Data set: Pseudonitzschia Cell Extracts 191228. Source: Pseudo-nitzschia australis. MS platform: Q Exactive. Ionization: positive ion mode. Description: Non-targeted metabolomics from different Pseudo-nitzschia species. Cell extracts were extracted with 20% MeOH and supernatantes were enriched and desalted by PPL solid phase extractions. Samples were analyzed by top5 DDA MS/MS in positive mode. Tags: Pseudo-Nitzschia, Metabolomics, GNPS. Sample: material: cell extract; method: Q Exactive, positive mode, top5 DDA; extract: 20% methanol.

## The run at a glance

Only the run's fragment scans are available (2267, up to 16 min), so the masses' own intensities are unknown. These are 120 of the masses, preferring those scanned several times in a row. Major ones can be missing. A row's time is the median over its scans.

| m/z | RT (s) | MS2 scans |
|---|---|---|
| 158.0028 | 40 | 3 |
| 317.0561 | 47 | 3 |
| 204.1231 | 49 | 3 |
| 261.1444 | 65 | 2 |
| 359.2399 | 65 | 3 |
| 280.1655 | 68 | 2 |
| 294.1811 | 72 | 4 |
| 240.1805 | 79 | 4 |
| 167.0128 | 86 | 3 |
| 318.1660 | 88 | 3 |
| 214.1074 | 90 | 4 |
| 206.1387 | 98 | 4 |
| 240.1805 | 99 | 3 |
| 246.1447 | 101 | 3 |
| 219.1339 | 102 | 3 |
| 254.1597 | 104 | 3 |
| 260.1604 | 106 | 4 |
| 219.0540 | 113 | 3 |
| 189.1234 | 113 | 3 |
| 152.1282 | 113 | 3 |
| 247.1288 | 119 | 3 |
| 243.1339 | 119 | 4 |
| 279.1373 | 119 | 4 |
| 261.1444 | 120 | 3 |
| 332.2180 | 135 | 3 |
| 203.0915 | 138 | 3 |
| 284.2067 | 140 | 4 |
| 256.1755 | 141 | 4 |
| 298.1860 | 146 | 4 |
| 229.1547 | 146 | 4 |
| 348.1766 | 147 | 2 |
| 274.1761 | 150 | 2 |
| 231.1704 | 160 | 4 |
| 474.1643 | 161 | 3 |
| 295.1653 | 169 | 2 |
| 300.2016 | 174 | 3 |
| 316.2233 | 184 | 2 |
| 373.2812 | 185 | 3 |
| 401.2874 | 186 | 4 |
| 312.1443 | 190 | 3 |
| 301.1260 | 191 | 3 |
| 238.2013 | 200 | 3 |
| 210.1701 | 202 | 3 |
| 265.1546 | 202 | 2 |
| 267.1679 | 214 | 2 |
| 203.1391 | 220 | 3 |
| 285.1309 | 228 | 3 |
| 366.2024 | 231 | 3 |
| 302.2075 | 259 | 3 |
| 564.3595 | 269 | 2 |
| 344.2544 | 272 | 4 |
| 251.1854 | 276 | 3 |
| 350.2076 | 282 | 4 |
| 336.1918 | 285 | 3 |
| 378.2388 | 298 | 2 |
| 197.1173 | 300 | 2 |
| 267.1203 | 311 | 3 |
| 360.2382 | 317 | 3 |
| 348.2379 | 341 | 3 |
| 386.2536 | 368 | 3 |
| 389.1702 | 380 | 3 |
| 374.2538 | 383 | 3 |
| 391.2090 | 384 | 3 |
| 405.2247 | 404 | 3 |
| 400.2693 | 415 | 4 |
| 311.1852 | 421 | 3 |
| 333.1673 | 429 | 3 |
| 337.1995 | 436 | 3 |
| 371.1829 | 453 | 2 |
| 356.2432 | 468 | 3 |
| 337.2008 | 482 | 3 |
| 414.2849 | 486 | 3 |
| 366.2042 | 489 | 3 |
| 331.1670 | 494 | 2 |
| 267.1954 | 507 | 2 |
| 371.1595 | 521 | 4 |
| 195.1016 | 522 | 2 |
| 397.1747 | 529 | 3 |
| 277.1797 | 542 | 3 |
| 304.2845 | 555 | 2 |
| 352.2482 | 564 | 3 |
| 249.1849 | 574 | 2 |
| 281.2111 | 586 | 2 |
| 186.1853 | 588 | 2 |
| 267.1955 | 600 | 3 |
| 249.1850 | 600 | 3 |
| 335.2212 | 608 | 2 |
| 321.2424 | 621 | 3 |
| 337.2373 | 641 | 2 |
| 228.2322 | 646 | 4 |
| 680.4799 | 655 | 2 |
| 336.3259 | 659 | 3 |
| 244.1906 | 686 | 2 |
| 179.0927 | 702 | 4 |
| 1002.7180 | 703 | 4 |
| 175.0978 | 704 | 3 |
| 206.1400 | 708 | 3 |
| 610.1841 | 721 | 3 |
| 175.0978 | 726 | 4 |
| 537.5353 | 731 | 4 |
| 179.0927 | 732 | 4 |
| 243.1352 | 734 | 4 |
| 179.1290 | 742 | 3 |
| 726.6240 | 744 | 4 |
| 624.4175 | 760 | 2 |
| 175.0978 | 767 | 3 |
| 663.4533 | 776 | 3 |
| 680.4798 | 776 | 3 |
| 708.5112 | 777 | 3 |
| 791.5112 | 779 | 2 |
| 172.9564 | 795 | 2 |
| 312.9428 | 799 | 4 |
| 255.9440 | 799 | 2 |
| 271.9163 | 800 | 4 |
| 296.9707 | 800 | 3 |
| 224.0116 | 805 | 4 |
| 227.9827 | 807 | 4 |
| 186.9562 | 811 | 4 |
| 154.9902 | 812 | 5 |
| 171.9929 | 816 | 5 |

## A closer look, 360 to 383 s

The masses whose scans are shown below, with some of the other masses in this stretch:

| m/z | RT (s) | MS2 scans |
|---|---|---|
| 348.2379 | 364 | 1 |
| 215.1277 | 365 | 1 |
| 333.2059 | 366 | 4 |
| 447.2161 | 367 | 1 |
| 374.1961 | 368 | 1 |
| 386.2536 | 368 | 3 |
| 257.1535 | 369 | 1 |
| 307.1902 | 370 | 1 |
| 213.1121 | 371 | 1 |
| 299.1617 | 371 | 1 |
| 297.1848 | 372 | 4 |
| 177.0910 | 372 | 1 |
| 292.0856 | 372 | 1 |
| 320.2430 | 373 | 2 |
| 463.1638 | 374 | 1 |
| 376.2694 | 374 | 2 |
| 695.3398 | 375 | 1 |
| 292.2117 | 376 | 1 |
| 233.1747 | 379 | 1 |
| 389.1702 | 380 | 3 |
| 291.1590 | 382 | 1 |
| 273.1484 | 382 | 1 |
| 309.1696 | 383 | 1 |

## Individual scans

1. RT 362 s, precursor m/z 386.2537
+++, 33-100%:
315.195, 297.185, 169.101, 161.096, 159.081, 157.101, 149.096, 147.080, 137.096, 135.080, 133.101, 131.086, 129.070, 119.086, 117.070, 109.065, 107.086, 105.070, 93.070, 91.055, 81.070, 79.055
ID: Ion C20H36NO6+, likely [M+NH4]+ of C20H32O6; structure open. (p = 1.00).
Assigned peaks:
- 79.055: C6H7+
- 81.070: C6H9+
- 91.055: C7H7+
- 93.070: C7H9+
- 105.070: C8H9+
- 107.086: C8H11+
- 109.065: C7H9O+
- 117.070: C9H9+
- 119.086: C9H11+
- 129.070: C10H9+
- 131.086: C10H11+
- 133.101: C10H13+
- 135.080: C9H11O+
- 137.096: C9H13O+
- 147.080: C10H11O+
- 149.096: C10H13O+
- 157.101: C12H13+
- 159.081: C11H11O+
- 161.096: C11H13O+
- 169.101: C13H13+
- 297.185: C20H25O2+
- 315.195: C20H27O3+

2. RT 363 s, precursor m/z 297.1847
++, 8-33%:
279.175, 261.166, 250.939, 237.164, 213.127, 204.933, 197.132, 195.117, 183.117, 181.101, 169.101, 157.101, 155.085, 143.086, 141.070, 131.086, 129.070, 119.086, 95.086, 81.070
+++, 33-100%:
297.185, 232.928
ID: Ion formula probably C20H25O2+. (p = 0.87).
Assigned peaks:
- 81.070: C6H9+
- 95.086: C7H11+
- 119.086: C9H11+
- 129.070: C10H9+
- 131.086: C10H11+
- 141.070: C11H9+
- 143.086: C11H11+
- 155.085: C12H11+
- 157.101: C12H13+
- 169.101: C13H13+
- 181.101: C14H13+
- 183.117: C14H15+
- 195.117: C15H15+
- 197.132: C15H17+
- 213.127: C15H17O+ (C5H8O lost)
- 237.164: C18H21+ (C2H4O2 lost)
- 279.175: C20H23O+ (H2O lost)
- 297.185: C20H25O2+ (precursor)

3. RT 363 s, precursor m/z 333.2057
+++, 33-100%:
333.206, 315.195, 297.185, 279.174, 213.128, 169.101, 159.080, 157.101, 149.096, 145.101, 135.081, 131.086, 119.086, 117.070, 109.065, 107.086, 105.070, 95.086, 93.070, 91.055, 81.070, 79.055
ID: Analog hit: a known compound | CC12CC(O)C(O)CC1CCC1=C2CC(=O)C2(C)CC(=O)CC12 | [M+H]+ | delta +14.0157 | +CH2. 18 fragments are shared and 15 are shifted. So [M+H]+ of C20H28O4. Treat the relationship as a lead only.
Assigned peaks:
- 79.055: C6H7+
- 81.070: C6H9+
- 91.055: C7H7+
- 93.070: C7H9+
- 95.086: C7H11+
- 105.070: C8H9+
- 107.086: C8H11+
- 109.065: C7H9O+
- 117.070: C9H9+
- 119.086: C9H11+
- 131.086: C10H11+
- 135.081: C9H11O+
- 145.101: C11H13+
- 149.096: C10H13O+
- 157.101: C12H13+
- 159.080: C11H11O+
- 169.101: C13H13+
- 279.174: C20H23O+ (3 H2O lost)
- 297.185: C20H25O2+ (2 H2O lost)
- 315.195: C20H27O3+ (H2O lost)
- 333.206: C20H29O4+ (precursor)

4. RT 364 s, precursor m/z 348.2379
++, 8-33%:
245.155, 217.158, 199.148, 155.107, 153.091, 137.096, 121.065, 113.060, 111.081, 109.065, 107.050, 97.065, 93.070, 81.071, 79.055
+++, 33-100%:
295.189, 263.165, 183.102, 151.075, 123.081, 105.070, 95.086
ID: Ion C17H34NO6+, likely [M+NH4]+ of C17H30O6; structure open. (p = 0.97).
Assigned peaks:
- 79.055: C6H7+
- 81.071: C6H9+
- 93.070: C7H9+
- 95.086: C7H11+
- 97.065: C6H9O+
- 105.070: C8H9+
- 107.050: C7H7O+
- 109.065: C7H9O+
- 111.081: C7H11O+
- 113.060: C6H9O2+
- 121.065: C8H9O+
- 123.081: C8H11O+
- 137.096: C9H13O+
- 151.075: C9H11O2+
- 153.091: C9H13O2+
- 155.107: C9H15O2+
- 183.102: C10H15O3+
- 199.148: C15H19+
- 217.158: C15H21O+
- 245.155: C16H21O2+
- 263.165: C16H23O3+

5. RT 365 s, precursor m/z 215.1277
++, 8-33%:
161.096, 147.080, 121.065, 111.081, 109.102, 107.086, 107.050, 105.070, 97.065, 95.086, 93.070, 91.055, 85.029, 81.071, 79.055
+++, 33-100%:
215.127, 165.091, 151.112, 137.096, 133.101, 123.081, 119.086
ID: Ion C11H19O4+, likely [M+H]+ of C11H18O4; structure open. (p = 0.91).
Assigned peaks:
- 79.055: C6H7+
- 81.071: C6H9+
- 85.029: C4H5O2+
- 91.055: C7H7+
- 93.070: C7H9+
- 95.086: C7H11+
- 97.065: C6H9O+
- 105.070: C8H9+
- 107.050: C7H7O+
- 107.086: C8H11+
- 109.102: C8H13+
- 111.081: C7H11O+
- 119.086: C9H11+
- 121.065: C8H9O+
- 123.081: C8H11O+ (C3H8O3 lost)
- 133.101: C10H13+
- 137.096: C9H13O+ (C2H6O3 lost)
- 147.080: C10H11O+
- 151.112: C10H15O+ (CH2O2 + H2O lost)
- 161.096: C11H13O+ (3 H2O lost)
- 165.091: C10H13O2+
- 215.127: C11H19O4+ (precursor)

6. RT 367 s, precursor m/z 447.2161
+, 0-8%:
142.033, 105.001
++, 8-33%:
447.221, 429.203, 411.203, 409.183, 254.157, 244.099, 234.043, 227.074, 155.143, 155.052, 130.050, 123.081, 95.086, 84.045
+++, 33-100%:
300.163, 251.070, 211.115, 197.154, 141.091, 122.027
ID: Ion formula probably C20H35N2O7S+. (p = 0.79).
Assigned peaks:
- 84.045: C4H6NO+
- 95.086: C7H11+
- 105.001: C3H5O2S+
- 122.027: C3H8NO2S+
- 123.081: C8H11O+
- 130.050: C5H8NO3+
- 141.091: C8H13O2+
- 142.033: C6H8NOS+
- 155.052: C8H11OS+
- 155.143: C10H19O+
- 197.154: C12H21O2+
- 211.115: C12H19OS+
- 227.074: C11H15O3S+
- 244.099: C17H12N2+•
- 251.070: C8H15N2O5S+
- 254.157: C14H24NOS+
- 300.163: C15H26NO3S+
- 447.221: C20H35N2O7S+ (precursor)

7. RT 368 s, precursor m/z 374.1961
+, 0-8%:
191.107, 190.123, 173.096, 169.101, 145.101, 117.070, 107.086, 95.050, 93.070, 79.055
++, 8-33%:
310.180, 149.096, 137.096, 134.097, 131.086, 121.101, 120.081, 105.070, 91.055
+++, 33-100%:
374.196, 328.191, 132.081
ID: Ion C21H28NO5+, likely [M+H]+ of C21H27NO5; structure open. (p = 0.84).
Assigned peaks:
- 79.055: C6H7+
- 91.055: C7H7+
- 93.070: C7H9+
- 95.050: C6H7O+
- 105.070: C8H9+
- 107.086: C8H11+
- 117.070: C9H9+
- 120.081: C8H10N+
- 121.101: C9H13+
- 131.086: C10H11+
- 132.081: C9H10N+
- 134.097: C9H12N+
- 137.096: C9H13O+
- 145.101: C11H13+
- 149.096: C10H13O+
- 169.101: C13H13+
- 173.096: C12H13O+
- 190.123: C12H16NO+
- 191.107: C12H15O2+
- 310.180: C20H24NO2+ (CH2O2 + H2O lost)
- 328.191: C20H26NO3+ (CH2O2 lost)
- 374.196: C21H28NO5+ (precursor)

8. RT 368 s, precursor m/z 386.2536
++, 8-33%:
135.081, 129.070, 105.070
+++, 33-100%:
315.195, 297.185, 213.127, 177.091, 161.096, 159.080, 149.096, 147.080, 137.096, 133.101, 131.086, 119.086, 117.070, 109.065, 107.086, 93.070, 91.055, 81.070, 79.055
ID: Ion formula C20H36NO6+; adduct and structure open. (p = 1.00).
Assigned peaks:
- 79.055: C6H7+
- 81.070: C6H9+
- 91.055: C7H7+
- 93.070: C7H9+
- 105.070: C8H9+
- 107.086: C8H11+
- 109.065: C7H9O+
- 117.070: C9H9+
- 119.086: C9H11+
- 129.070: C10H9+
- 131.086: C10H11+
- 133.101: C10H13+
- 135.081: C9H11O+
- 137.096: C9H13O+
- 147.080: C10H11O+
- 149.096: C10H13O+
- 159.080: C11H11O+
- 161.096: C11H13O+
- 177.091: C11H13O2+
- 297.185: C20H25O2+
- 315.195: C20H27O3+

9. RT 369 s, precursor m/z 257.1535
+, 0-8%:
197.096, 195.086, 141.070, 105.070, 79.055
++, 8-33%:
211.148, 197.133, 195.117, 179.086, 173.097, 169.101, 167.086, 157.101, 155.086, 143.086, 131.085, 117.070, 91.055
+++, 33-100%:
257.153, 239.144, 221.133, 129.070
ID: Ion formula C17H21O2+; adduct and structure open. (p = 0.99).
Assigned peaks:
- 79.055: C6H7+
- 91.055: C7H7+
- 105.070: C8H9+
- 117.070: C9H9+
- 129.070: C10H9+
- 131.085: C10H11+
- 141.070: C11H9+
- 143.086: C11H11+
- 155.086: C12H11+
- 157.101: C12H13+
- 167.086: C13H11+ (C4H10O2 lost)
- 169.101: C13H13+ (C4H8O2 lost)
- 173.097: C12H13O+ (C5H8O lost)
- 179.086: C14H11+
- 195.117: C15H15+ (C2H6O2 lost)
- 197.096: C14H13O+ (C3H8O lost)
- 197.133: C15H17+ (C2H4O2 lost)
- 211.148: C16H19+ (CH2O2 lost)
- 221.133: C17H17+ (2 H2O lost)
- 239.144: C17H19O+ (H2O lost)
- 257.153: C17H21O2+ (precursor)

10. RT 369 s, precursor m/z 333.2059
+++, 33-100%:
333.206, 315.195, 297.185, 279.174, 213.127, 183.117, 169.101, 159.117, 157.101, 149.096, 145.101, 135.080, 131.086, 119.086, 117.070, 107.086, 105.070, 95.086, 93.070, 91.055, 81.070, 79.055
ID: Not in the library, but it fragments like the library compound (CC12CC(O)C(O)CC1CCC1=C2CC(=O)C2(C)CC(=O)CC12) offset by +14.0157 = +CH2. 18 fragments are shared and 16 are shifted. Formula C20H28O4, [M+H]+. The scaffold is a hypothesis.
Assigned peaks:
- 79.055: C6H7+
- 81.070: C6H9+
- 91.055: C7H7+
- 93.070: C7H9+
- 95.086: C7H11+
- 105.070: C8H9+
- 107.086: C8H11+
- 117.070: C9H9+
- 119.086: C9H11+
- 131.086: C10H11+
- 135.080: C9H11O+
- 145.101: C11H13+
- 149.096: C10H13O+
- 157.101: C12H13+
- 159.117: C12H15+
- 169.101: C13H13+
- 183.117: C14H15+
- 279.174: C20H23O+ (3 H2O lost)
- 297.185: C20H25O2+ (2 H2O lost)
- 315.195: C20H27O3+ (H2O lost)
- 333.206: C20H29O4+ (precursor)

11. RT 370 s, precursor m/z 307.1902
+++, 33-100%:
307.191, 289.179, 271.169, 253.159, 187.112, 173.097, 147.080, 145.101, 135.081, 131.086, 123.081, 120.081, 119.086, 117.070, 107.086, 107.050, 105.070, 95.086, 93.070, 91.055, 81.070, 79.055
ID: Ion C18H27O4+; neutral C18H26O4, RDBE 6; structure open.
Assigned peaks:
- 79.055: C6H7+
- 81.070: C6H9+
- 91.055: C7H7+
- 93.070: C7H9+
- 95.086: C7H11+
- 105.070: C8H9+
- 107.050: C7H7O+
- 107.086: C8H11+
- 117.070: C9H9+
- 119.086: C9H11+
- 123.081: C8H11O+
- 131.086: C10H11+
- 135.081: C9H11O+
- 145.101: C11H13+
- 147.080: C10H11O+
- 173.097: C12H13O+
- 187.112: C13H15O+
- 253.159: C18H21O+ (3 H2O lost)
- 271.169: C18H23O2+ (2 H2O lost)
- 289.179: C18H25O3+ (H2O lost)
- 307.191: C18H27O4+ (precursor)

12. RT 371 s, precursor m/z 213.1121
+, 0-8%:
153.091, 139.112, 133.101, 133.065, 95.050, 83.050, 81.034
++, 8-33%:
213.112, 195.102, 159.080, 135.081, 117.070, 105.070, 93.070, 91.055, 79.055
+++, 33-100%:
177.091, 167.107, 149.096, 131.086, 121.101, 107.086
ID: Ion C11H17O4+, likely [M+H]+ of C11H16O4; structure open. (p = 0.80).
Assigned peaks:
- 79.055: C6H7+
- 81.034: C5H5O+
- 83.050: C5H7O+
- 91.055: C7H7+
- 93.070: C7H9+
- 95.050: C6H7O+
- 105.070: C8H9+
- 107.086: C8H11+
- 117.070: C9H9+
- 121.101: C9H13+ (C2H4O4 lost)
- 131.086: C10H11+
- 133.065: C9H9O+
- 133.101: C10H13+ (CH4O4 lost)
- 135.081: C9H11O+ (C2H6O3 lost)
- 139.112: C9H15O+ (C2H2O3 lost)
- 149.096: C10H13O+ (CH2O2 + H2O lost)
- 159.080: C11H11O+ (3 H2O lost)
- 167.107: C10H15O2+ (CH2O2 lost)
- 177.091: C11H13O2+ (2 H2O lost)
- 195.102: C11H15O3+ (H2O lost)
- 213.112: C11H17O4+ (precursor)
Possible structures for C11H16O4 [M+H]+ (probability):
- 3,4-Methyleneazelaic acid, C=C(CCCCC(=O)O)C(=C)CC(=O)O: 10%
- none of these: 90%

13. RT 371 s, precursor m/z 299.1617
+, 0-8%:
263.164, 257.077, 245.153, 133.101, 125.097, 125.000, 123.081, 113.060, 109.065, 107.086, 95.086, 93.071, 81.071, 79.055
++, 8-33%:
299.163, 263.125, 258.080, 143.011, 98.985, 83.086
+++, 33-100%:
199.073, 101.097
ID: Tentatively Bis(2-butoxyethyl) hydrogen phosphate, CCCCOCCOP(=O)(O)OCCOCCCC (C12H27O6P, [M+H]+). (p = 0.58). Likely class: Organic phosphoric acids and derivatives.
Assigned peaks:
- 83.086: C6H11+
- 93.071: C7H9+
- 95.086: C7H11+
- 98.985: H4O4P+
- 101.097: C6H13O+
- 109.065: C7H9O+
- 113.060: C6H9O2+
- 123.081: C8H11O+
- 125.000: C2H6O4P+
- 143.011: C2H8O5P+
- 199.073: C6H16O5P+
- 299.163: C12H28O6P+ (precursor)
Possible structures for C12H27O6P [M+H]+ (probability):
- Bis(2-butoxyethyl) hydrogen phosphate, CCCCOCCOP(=O)(O)OCCOCCCC: 58%
- none of these: 42%

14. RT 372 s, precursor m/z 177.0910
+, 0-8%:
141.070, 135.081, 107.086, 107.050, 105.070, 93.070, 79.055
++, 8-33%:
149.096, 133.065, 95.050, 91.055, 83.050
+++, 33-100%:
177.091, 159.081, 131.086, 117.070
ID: Comes out with scan 12, and together they fit one molecule, C11H16O4, as [M+H]+ there and [M+H-2H2O]+ here. The ion is then C11H13O2+.
Assigned peaks:
- 79.055: C6H7+ (C5H6O2 lost)
- 83.050: C5H7O+ (C6H6O lost)
- 91.055: C7H7+ (C4H6O2 lost)
- 93.070: C7H9+ (C4H4O2 lost)
- 95.050: C6H7O+ (C5H6O lost)
- 105.070: C8H9+ (C3H4O2 lost)
- 107.050: C7H7O+ (C4H6O lost)
- 107.086: C8H11+ (C3H2O2 lost)
- 117.070: C9H9+ (C2H4O2 lost)
- 131.086: C10H11+ (CH2O2 lost)
- 133.065: C9H9O+ (C2H4O lost)
- 135.081: C9H11O+ (C2H2O lost)
- 141.070: C11H9+ (2 H2O lost)
- 149.096: C10H13O+ (CO lost)
- 159.081: C11H11O+ (H2O lost)
- 177.091: C11H13O2+ (precursor)

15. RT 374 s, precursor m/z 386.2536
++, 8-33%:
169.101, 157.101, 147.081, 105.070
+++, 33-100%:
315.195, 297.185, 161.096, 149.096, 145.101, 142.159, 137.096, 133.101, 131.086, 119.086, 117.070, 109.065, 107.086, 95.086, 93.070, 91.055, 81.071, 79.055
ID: Ion formula C20H36NO6+; adduct and structure open. (p = 1.00).
Assigned peaks:
- 79.055: C6H7+
- 81.071: C6H9+
- 91.055: C7H7+
- 93.070: C7H9+
- 95.086: C7H11+
- 105.070: C8H9+
- 107.086: C8H11+
- 109.065: C7H9O+
- 117.070: C9H9+
- 119.086: C9H11+
- 131.086: C10H11+
- 133.101: C10H13+
- 137.096: C9H13O+
- 145.101: C11H13+
- 147.081: C10H11O+
- 149.096: C10H13O+
- 157.101: C12H13+
- 161.096: C11H13O+
- 169.101: C13H13+
- 297.185: C20H25O2+
- 315.195: C20H27O3+

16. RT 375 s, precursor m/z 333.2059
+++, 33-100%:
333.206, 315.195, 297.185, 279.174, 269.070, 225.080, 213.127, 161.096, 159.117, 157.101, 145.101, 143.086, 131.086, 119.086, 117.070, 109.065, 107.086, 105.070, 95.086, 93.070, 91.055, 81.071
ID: Ion formula C20H29O4+; adduct and structure open. (p = 1.00).
Assigned peaks:
- 81.071: C6H9+
- 91.055: C7H7+
- 93.070: C7H9+
- 95.086: C7H11+
- 105.070: C8H9+
- 107.086: C8H11+
- 109.065: C7H9O+
- 117.070: C9H9+
- 119.086: C9H11+
- 131.086: C10H11+
- 143.086: C11H11+
- 145.101: C11H13+
- 157.101: C12H13+
- 159.117: C12H15+
- 161.096: C11H13O+
- 213.127: C15H17O+
- 279.174: C20H23O+ (3 H2O lost)
- 297.185: C20H25O2+ (2 H2O lost)
- 315.195: C20H27O3+ (H2O lost)
- 333.206: C20H29O4+ (precursor)

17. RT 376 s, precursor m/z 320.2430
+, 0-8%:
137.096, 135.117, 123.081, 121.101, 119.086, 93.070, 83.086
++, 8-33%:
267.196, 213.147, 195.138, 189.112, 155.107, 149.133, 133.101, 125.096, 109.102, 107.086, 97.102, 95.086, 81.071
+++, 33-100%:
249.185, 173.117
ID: A weak lead: FA 16:1;O3, C16H30O5, [M+NH4]+. (p = 0.56).
Assigned peaks:
- 81.071: C6H9+
- 83.086: C6H11+
- 93.070: C7H9+
- 95.086: C7H11+
- 97.102: C7H13+
- 107.086: C8H11+
- 109.102: C8H13+
- 119.086: C9H11+
- 121.101: C9H13+
- 123.081: C8H11O+
- 125.096: C8H13O+
- 133.101: C10H13+
- 135.117: C10H15+
- 137.096: C9H13O+
- 149.133: C11H17+
- 155.107: C9H15O2+
- 173.117: C9H17O3+
- 189.112: C9H17O4+
- 249.185: C16H25O2+
- 267.196: C16H27O3+ (2 H2O + NH3 lost)

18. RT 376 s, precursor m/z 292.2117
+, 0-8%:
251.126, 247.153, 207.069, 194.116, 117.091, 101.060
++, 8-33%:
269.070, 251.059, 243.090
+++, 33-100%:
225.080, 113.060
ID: Ion C14H30NO5+, likely [M+NH4]+ of C14H26O5; structure open. This scan alone may not settle the call. (p = 0.82).
Assigned peaks:
- 113.060: C6H9O2+

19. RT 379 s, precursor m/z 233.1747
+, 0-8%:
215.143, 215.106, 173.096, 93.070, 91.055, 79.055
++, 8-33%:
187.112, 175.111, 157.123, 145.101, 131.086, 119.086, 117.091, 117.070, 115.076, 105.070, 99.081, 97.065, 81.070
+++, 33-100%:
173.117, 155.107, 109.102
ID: Ion formula C12H25O4+; adduct and structure open. (p = 0.95).
Assigned peaks:
- 79.055: C6H7+
- 81.070: C6H9+
- 91.055: C7H7+
- 93.070: C7H9+
- 97.065: C6H9O+
- 99.081: C6H11O+
- 105.070: C8H9+
- 109.102: C8H13+
- 115.076: C6H11O2+
- 117.070: C9H9+
- 117.091: C6H13O2+
- 119.086: C9H11+
- 131.086: C10H11+
- 145.101: C11H13+
- 155.107: C9H15O2+
- 157.123: C9H17O2+ (C3H8O2 lost)
- 173.117: C9H17O3+ (C3H8O lost)

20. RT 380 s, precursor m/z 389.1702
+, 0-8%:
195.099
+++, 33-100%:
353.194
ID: Precursor loses HCl to 353.194. Ranked ion formulas (unconfirmed): C23H30ClOS+, score 0.09. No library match.

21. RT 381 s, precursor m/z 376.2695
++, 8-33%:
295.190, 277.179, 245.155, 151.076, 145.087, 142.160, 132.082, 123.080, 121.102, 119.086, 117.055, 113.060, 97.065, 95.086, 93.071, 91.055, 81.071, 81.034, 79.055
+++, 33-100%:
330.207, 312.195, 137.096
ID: Ion formula probably C19H38NO6+. (p = 0.58).
Assigned peaks:
- 79.055: C6H7+
- 81.034: C5H5O+
- 81.071: C6H9+
- 91.055: C7H7+
- 93.071: C7H9+
- 95.086: C7H11+
- 97.065: C6H9O+
- 113.060: C6H9O2+
- 117.055: C5H9O3+
- 119.086: C9H11+
- 121.102: C9H13+
- 123.080: C8H11O+
- 132.082: C9H10N+
- 137.096: C9H13O+
- 142.160: C9H20N+
- 145.087: C7H13O3+
- 151.076: C9H11O2+
- 245.155: C16H21O2+
- 295.190: C17H27O4+

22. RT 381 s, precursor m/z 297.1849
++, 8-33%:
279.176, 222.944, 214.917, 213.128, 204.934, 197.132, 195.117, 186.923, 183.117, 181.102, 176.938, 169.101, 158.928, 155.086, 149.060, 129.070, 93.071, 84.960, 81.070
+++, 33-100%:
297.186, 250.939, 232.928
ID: Ion formula probably C20H25O2+. Much of the strong signal is not assigned to this ion.

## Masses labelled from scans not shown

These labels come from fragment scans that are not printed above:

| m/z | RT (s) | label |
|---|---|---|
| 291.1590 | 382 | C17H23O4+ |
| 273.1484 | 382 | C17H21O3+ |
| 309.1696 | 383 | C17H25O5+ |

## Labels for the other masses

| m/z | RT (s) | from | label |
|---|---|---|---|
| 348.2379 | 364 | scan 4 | probably C17H30O6 [M+NH4]+ |
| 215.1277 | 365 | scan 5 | probably C11H18O4 [M+H]+ |
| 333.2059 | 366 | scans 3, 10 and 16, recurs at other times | probably C20H28O4 [M+H]+ (perhaps background, or a peak's tail) |
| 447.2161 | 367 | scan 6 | tentatively C20H35N2O7S+ |
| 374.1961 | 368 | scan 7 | probably C21H27NO5 [M+H]+ |
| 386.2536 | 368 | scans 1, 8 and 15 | probably C20H32O6 [M+NH4]+ |
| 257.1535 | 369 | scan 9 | C17H21O2+ |
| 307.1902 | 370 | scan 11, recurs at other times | C18H27O4+ (perhaps background, or a peak's tail) |
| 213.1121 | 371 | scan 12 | probably C11H16O4 [M+H]+ |
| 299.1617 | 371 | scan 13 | tentatively Bis(2-butoxyethyl) hydrogen phosphate, C12H27O6P [M+H]+, usually a lab contaminant |
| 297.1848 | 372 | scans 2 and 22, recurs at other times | tentatively C20H25O2+ (perhaps background, or a peak's tail) |
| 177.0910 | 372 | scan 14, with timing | probably [M+H-2H2O]+ of the molecule that gives 213.1121 (C11H16O4) |
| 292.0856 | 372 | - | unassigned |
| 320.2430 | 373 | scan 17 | tentatively FA 16:1;O3, C16H30O5 [M+NH4]+ |
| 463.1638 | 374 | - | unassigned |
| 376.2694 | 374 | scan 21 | tentatively C19H38NO6+ |
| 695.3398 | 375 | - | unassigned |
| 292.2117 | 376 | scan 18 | probably C14H26O5 [M+NH4]+ |
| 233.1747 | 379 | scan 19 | C12H25O4+ |
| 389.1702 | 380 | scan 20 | unassigned |

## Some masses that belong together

- At 371 s, 2 masses probably come from one molecule, C11H16O4: 213.1121 [M+H]+ and 177.0910 [M+H-2H2O]+.